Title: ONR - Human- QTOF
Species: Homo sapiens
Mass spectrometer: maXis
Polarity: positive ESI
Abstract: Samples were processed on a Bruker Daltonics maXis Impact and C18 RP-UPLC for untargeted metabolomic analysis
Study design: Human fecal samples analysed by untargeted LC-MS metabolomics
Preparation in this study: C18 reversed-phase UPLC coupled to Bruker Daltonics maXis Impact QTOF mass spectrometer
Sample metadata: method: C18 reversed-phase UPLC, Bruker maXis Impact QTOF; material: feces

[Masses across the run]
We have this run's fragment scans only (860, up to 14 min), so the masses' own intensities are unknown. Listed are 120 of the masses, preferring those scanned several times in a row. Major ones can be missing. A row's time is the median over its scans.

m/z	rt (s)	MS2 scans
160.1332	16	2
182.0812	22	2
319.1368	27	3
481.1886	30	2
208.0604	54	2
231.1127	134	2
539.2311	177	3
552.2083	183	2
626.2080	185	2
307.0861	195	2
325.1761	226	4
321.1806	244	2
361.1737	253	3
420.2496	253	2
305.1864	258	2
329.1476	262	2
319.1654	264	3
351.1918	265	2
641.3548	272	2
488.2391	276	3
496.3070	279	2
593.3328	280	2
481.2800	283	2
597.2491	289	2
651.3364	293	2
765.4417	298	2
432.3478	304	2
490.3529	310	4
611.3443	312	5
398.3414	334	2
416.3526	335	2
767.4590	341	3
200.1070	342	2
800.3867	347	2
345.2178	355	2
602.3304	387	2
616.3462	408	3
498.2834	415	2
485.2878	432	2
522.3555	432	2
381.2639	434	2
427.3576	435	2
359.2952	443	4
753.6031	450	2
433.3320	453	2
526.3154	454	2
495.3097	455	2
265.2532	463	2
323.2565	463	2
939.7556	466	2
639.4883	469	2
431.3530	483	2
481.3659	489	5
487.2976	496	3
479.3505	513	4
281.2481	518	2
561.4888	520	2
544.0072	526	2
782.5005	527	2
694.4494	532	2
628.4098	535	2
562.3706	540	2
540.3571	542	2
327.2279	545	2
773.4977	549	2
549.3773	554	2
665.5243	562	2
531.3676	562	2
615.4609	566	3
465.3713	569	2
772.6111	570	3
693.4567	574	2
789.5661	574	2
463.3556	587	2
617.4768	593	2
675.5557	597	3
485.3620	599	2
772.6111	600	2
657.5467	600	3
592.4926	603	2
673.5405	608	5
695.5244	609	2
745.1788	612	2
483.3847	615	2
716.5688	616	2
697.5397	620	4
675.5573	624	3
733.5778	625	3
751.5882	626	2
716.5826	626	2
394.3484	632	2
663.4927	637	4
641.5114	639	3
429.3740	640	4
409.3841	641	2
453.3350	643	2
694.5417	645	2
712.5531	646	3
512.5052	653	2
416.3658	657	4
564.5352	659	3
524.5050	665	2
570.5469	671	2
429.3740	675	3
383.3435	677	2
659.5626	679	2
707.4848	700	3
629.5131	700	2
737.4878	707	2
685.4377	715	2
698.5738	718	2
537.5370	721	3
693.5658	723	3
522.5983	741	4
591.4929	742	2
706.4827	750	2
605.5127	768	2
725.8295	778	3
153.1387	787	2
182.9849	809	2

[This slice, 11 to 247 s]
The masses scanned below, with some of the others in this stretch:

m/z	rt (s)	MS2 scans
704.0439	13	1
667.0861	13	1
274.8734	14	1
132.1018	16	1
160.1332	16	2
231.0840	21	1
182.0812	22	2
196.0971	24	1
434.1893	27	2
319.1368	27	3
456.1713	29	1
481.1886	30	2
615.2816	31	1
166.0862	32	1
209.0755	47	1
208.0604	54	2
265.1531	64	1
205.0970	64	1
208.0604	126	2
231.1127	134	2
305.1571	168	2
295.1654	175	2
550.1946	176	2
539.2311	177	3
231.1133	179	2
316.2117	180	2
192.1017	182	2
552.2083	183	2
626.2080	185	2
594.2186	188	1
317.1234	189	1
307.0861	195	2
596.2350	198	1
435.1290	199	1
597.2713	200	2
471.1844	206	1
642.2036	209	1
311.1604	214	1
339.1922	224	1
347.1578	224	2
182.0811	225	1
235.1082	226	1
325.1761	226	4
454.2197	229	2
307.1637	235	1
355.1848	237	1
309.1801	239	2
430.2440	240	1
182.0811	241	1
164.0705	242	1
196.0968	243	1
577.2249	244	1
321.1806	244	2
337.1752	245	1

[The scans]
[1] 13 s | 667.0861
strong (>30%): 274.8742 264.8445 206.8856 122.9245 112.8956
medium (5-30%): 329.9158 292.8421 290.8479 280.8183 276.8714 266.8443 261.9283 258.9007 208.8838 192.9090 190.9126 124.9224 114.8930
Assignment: Likely inorganic or metal-containing ion.

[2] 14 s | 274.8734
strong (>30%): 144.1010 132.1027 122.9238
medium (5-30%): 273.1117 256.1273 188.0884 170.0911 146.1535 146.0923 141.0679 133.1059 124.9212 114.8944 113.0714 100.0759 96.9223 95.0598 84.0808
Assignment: No confident formula. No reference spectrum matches.

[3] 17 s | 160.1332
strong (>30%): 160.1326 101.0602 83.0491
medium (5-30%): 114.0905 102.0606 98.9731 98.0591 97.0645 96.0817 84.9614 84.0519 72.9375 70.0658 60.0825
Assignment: The ion is C8H18NO2+.
Assigned peaks:
160.1326 C8H18NO2+ (precursor)
114.0905 C6H12NO+ (C2H6O lost)
101.0602 C5H9O2+ (C3H9N lost)
97.0645 C6H9O+
96.0817 C6H10N+
83.0491 C5H7O+
70.0658 C4H8N+ (C4H10O2 lost)

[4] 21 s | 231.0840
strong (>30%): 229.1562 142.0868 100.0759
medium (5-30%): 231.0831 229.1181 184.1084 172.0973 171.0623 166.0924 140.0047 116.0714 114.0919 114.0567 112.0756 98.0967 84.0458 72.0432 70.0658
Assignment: Precursor loses C2H4O2 to 171.0623. By mass alone: 100.0759 C5H10NO+, 70.0658 C4H8N+. No confident formula. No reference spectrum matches.

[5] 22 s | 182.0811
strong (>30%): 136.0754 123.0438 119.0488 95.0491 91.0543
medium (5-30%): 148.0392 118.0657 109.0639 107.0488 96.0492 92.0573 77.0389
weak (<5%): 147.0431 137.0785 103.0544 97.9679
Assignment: [M+H]+ of Tyrosine (C9H11NO3); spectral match. Oc1ccc(CC(N)C(=O)O)cc1.
Assigned peaks:
136.0754 C8H10NO+ tyrosine immonium
123.0438 C7H7O2+ (C2H5NO lost)
119.0488 C8H7O+ (CH5NO2 lost)
107.0488 C7H7O+ hydroxybenzyl
95.0491 C6H7O+ from *c1ccc(O)cc1
91.0543 C7H7+ benzyl/tropylium
77.0389 C6H5+ phenyl

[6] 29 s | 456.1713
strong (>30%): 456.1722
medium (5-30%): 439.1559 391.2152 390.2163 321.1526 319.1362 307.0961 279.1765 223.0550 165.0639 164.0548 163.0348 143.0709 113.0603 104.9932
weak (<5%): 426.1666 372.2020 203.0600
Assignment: Ion C17H31N5NaO4S2+, likely [M+Na]+ of C17H31N5O4S2; structure open. Another ion of the same compound would help confirm this.
Assigned peaks:
456.1722 C17H31N5NaO4S2+ (precursor)
321.1526 C13H22N4NaO4+
307.0961 C12H18N3NaO3S+•
165.0639 C6H10N2NaO2+
143.0709 C7H11O3+
113.0603 C6H9O2+

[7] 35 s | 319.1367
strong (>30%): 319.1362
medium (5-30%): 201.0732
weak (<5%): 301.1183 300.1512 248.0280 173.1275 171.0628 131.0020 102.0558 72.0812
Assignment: Ion C12H24NaO8+, likely [M+Na]+ of C12H24O8; structure open.
Assigned peaks:
319.1362 C12H24NaO8+ (precursor)
201.0732 C7H14NaO5+
171.0628 C6H12NaO4+

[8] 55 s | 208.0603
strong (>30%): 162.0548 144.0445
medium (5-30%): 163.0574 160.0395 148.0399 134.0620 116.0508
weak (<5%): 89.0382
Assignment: Ion C10H10NO4+, likely [M+H]+ of C10H9NO4; structure open.
Structure candidates for C10H9NO4 [M+H]+, most likely first:
2-(7-hydroxy-2-oxo-1,3-dihydroindol-3-yl)acetic acid, O=C(O)CC1C(=O)Nc2c(O)cccc21 (0.14)
2-(6-hydroxy-2-oxo-1,3-dihydroindol-3-yl)acetic acid, O=C(O)CC1C(=O)Nc2cc(O)ccc21 (0.05)
2-(5-hydroxy-2-oxo-1,3-dihydroindol-3-yl)acetic acid, O=C(O)CC1C(=O)Nc2ccc(O)cc21 (in silico) (0.03)
none of these (0.78)
Assigned peaks:
162.0548 C9H8NO2+ (CH2O2 lost)
160.0395 C9H6NO2+ (CH4O2 lost)
148.0399 C8H6NO2+ (C2H4O2 lost)
144.0445 C9H6NO+ (CH2O2 + H2O lost)
89.0382 C7H5+

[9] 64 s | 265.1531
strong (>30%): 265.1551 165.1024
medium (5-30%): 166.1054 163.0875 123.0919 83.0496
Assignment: By mass alone: 165.1024 C9H13N2O+, 123.0919 C7H11N2+, 83.0496 C5H7O+. No confident formula. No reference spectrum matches.

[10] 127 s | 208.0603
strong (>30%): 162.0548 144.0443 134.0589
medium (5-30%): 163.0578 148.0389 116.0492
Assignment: Ion C10H10NO4+, likely [M+H]+ of C10H9NO4; structure open. Likely class: Indoles and derivatives.
Structure candidates for C10H9NO4 [M+H]+, most likely first:
2-(7-hydroxy-2-oxo-1,3-dihydroindol-3-yl)acetic acid, O=C(O)CC1C(=O)Nc2c(O)cccc21 (0.14)
2-(6-hydroxy-2-oxo-1,3-dihydroindol-3-yl)acetic acid, O=C(O)CC1C(=O)Nc2cc(O)ccc21 (0.05)
2-(5-hydroxy-2-oxo-1,3-dihydroindol-3-yl)acetic acid, O=C(O)CC1C(=O)Nc2ccc(O)cc21 (in silico) (0.03)
none of these (0.78)
Assigned peaks:
162.0548 C9H8NO2+ (CH2O2 lost)
148.0389 C8H6NO2+ (C2H4O2 lost)
144.0443 C9H6NO+ (CH2O2 + H2O lost)
116.0492 C8H6N+ (C2H4O4 lost)

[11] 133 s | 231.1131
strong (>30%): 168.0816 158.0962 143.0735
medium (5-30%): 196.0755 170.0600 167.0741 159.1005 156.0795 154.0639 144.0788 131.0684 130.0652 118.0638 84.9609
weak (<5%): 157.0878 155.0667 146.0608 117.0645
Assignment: Neutral formula C13H14N2O2 ([M+H]+); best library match Tetrahydroharman-3-carboxylic acid, SMILES c1ccc2c3c([nH]c2c1)C(C)NC(C(=O)O)C3.
Assigned peaks:
196.0755 C13H10NO+ (H2O + NH3 lost)
168.0816 C12H10N+ (CH5NO2 lost)
167.0741 C12H9N+•
158.0962 C11H12N+ (C2H3NO2 lost)
146.0608 C9H8NO+ (C4H7NO lost)
143.0735 C10H9N+•
130.0652 C9H8N+ indolylmethyl (quinolinium)

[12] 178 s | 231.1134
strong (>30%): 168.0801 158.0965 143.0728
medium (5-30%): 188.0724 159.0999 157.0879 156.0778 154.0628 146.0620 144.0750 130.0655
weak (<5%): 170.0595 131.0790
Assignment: Putatively Tetrahydroharman-3-carboxylic acid (C13H14N2O2, [M+H]+): CC1NC(C(=O)O)Cc2c1[nH]c1ccccc21 Stereochemistry is not determined.
Assigned peaks:
168.0801 C12H10N+ (CH5NO2 lost)
158.0965 C11H12N+ (C2H3NO2 lost)
157.0879 C11H11N+•
143.0728 C10H9N+•
130.0655 C9H8N+ indolylmethyl (quinolinium)

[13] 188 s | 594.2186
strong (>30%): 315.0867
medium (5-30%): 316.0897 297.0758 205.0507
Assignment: Ion formula probably C28H36NO13+.
Assigned peaks:
315.0867 C17H15O6+
297.0758 C17H13O5+
205.0507 C11H9O4+

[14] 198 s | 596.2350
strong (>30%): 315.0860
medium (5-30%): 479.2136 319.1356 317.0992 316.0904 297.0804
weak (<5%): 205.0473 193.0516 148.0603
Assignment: Ion formula probably C28H38NO13+.
Assigned peaks:
315.0860 C17H15O6+
148.0603 C5H10NO4+

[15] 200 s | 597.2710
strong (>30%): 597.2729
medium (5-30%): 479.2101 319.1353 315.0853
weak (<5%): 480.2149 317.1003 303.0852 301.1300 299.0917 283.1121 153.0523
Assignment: Formula candidates: C28H46NaO10S+, score 0.48. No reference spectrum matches.

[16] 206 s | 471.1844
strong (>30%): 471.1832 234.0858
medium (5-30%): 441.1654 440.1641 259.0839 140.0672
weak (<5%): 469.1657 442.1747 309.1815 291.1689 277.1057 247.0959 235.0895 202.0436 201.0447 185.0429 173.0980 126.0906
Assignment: Ion C20H32NaO11+, likely [M+Na]+ of C20H32O11; structure open. This scan alone may not settle the call.
Structure candidates for C20H32O11 [M+Na]+, most likely first:
COc1cc(OC(CO)COC2OC(CO)C(O)C(O)C2O)c(OC)cc1CCCO (0.25)
COc1cc(CCCO)cc(OC)c1OC(CO)COC1OC(CO)C(O)C(O)C1O (in silico) (0.11)
none of these (0.64)
Assigned peaks:
471.1832 C20H32NaO11+ (precursor)
440.1641 C19H29NaO10+•
277.1057 C13H18NaO5+
247.0959 C14H15O4+
234.0858 C11H15NaO4+•
185.0429 C6H10NaO5+

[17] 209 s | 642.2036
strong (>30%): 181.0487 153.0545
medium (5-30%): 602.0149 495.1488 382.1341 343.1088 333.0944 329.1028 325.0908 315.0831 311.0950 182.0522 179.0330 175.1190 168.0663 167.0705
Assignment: Ion formula probably C28H36NO16+.

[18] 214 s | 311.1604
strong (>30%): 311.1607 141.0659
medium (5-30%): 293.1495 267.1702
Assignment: Ion formula probably C15H23N2O5+. This spectrum alone may not be enough to confirm it.
Assigned peaks:
311.1607 C15H23N2O5+ (precursor)
293.1495 C15H21N2O4+ (H2O lost)
267.1702 C14H23N2O3+ (CO2 lost)
141.0659 C6H9N2O2+

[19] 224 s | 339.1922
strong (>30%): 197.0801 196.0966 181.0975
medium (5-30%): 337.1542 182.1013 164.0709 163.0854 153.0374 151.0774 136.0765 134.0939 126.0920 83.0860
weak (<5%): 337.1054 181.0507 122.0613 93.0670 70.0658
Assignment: By mass alone: 136.0765 C8H10NO+, 126.0920 C7H12NO+, 83.0860 C6H11+. Formula candidates: C17H27N2O5+, score 0.49. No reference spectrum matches.

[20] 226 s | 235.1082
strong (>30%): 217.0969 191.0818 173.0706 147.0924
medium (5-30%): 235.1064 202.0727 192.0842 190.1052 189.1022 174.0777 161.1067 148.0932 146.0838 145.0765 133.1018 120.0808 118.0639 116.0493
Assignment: [M+H]+ of C12H14N2O3; best candidate, uncertain: 4-(2-hydroxyethyl)-6,7-dimethyl-1H-quinoxaline-2,3-dione, Cc1cc2[nH]c(=O)c(=O)n(CCO)c2cc1C.
Structure candidates for C12H14N2O3 [M+H]+, most likely first:
4-(2-hydroxyethyl)-6,7-dimethyl-1H-quinoxaline-2,3-dione, Cc1cc2[nH]c(=O)c(=O)n(CCO)c2cc1C (0.58)
none of these (0.42)
Assigned peaks:
235.1064 C12H15N2O3+ (precursor)
217.0969 C12H13N2O2+ (H2O lost)
191.0818 C10H11N2O2+ (C2H4O lost)
189.1022 C11H13N2O+ (CH2O2 lost)
173.0706 C10H9N2O+ (C2H6O2 lost)
161.1067 C10H13N2+ (C2H2O3 lost)
147.0924 C9H11N2+ (C3H4O3 lost)
145.0765 C9H9N2+ (C3H6O3 lost)
133.1018 C10H13+
120.0808 C8H10N+
116.0493 C8H6N+

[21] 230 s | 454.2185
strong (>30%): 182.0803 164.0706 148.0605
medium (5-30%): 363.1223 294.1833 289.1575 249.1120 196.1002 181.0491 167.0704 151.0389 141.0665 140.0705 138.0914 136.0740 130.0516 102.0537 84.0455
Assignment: By mass alone: 138.0914 C8H12NO+. No confident formula. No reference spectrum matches.

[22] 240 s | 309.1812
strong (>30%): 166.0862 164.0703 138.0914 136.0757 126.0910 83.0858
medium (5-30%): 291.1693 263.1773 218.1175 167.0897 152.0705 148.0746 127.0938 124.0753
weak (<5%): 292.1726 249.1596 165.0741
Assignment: Ion formula probably C16H25N2O4+. This scan alone may not settle the call.
Assigned peaks:
291.1693 C16H23N2O3+ (H2O lost)
249.1596 C14H21N2O2+ (C2H4O2 lost)
218.1175 C13H16NO2+ (C3H9NO2 lost)
166.0862 C9H12NO2+
164.0703 C9H10NO2+
152.0705 C8H10NO2+
138.0914 C8H12NO+
136.0757 C8H10NO+
126.0910 C7H12NO+
124.0753 C7H10NO+
83.0858 C6H11+

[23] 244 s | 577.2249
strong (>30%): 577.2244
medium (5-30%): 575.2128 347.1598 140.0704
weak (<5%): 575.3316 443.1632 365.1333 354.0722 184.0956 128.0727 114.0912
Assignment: The ion is C27H38NaO12+. This scan alone may not settle the call.

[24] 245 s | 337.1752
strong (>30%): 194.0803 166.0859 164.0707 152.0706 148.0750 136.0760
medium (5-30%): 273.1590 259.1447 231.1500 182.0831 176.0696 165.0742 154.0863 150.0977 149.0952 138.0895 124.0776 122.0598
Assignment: Ion formula probably C17H25N2O5+.
Assigned peaks:
273.1590 C16H21N2O2+ (CH2O2 + H2O lost)
259.1447 C15H19N2O2+ (C2H6O3 lost)
231.1500 C14H19N2O+
166.0859 C9H12NO2+
164.0707 C9H10NO2+
154.0863 C8H12NO2+
152.0706 C8H10NO2+
148.0750 C9H10NO+
136.0760 C8H10NO+
122.0598 C7H8NO+

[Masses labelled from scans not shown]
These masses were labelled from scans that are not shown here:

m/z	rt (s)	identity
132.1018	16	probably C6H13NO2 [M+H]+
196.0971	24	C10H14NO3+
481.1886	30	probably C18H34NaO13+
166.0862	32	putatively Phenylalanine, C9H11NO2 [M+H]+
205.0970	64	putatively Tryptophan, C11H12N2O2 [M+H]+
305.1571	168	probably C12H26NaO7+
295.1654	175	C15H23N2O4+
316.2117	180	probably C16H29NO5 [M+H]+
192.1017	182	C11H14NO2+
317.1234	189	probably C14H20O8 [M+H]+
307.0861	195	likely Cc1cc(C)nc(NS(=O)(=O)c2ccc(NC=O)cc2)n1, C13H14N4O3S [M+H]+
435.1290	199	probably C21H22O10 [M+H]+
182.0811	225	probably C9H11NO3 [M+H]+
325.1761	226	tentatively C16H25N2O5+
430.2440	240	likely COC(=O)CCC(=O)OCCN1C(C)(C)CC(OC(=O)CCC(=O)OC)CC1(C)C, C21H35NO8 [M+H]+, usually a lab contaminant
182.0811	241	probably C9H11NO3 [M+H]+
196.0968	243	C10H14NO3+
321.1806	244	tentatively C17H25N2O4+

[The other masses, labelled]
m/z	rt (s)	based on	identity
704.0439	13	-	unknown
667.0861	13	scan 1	probably an inorganic or metal-containing ion
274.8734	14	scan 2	unknown
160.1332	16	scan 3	C8H18NO2+
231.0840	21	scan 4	unknown
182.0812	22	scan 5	putatively Tyrosine, C9H11NO3 [M+H]+
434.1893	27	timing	probably [M+H]+ of the molecule that gives 456.1713 (C17H31N5O4S2)
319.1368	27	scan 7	probably C12H24O8 [M+Na]+
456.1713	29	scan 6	probably C17H31N5O4S2 [M+Na]+
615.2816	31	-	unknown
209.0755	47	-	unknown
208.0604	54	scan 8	probably C10H9NO4 [M+H]+
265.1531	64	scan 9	unknown
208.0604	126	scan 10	probably C10H9NO4 [M+H]+
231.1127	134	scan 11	putatively Tetrahydroharman-3-carboxylic acid, C13H14N2O2 [M+H]+
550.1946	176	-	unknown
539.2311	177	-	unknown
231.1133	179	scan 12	putatively Tetrahydroharman-3-carboxylic acid, C13H14N2O2 [M+H]+
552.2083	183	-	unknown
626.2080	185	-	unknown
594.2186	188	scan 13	tentatively C28H36NO13+
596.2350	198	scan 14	tentatively C28H38NO13+
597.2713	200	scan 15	unknown
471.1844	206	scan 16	probably C20H32O11 [M+Na]+
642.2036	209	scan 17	tentatively C28H36NO16+
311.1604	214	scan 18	tentatively C15H23N2O5+
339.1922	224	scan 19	unknown
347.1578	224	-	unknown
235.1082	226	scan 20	tentatively 4-(2-hydroxyethyl)-6,7-dimethyl-1H-quinoxaline-2,3-dione, C12H14N2O3 [M+H]+
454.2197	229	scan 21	unknown
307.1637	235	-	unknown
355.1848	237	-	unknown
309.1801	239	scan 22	tentatively C16H25N2O4+
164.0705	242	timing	probably [M+H-H2O]+ of the molecule that gives 182.0811 (C9H11NO3)
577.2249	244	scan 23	probably C27H38NaO12+
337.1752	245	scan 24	tentatively C17H25N2O5+

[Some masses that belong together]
- At 29 s, 2 masses probably come from one molecule, C17H31N5O4S2: 456.1713 [M+Na]+ and 434.1893 [M+H]+.
- At 241 s, 2 masses probably come from one molecule, C9H11NO3: 182.0811 [M+H]+ and 164.0705 [M+H-H2O]+.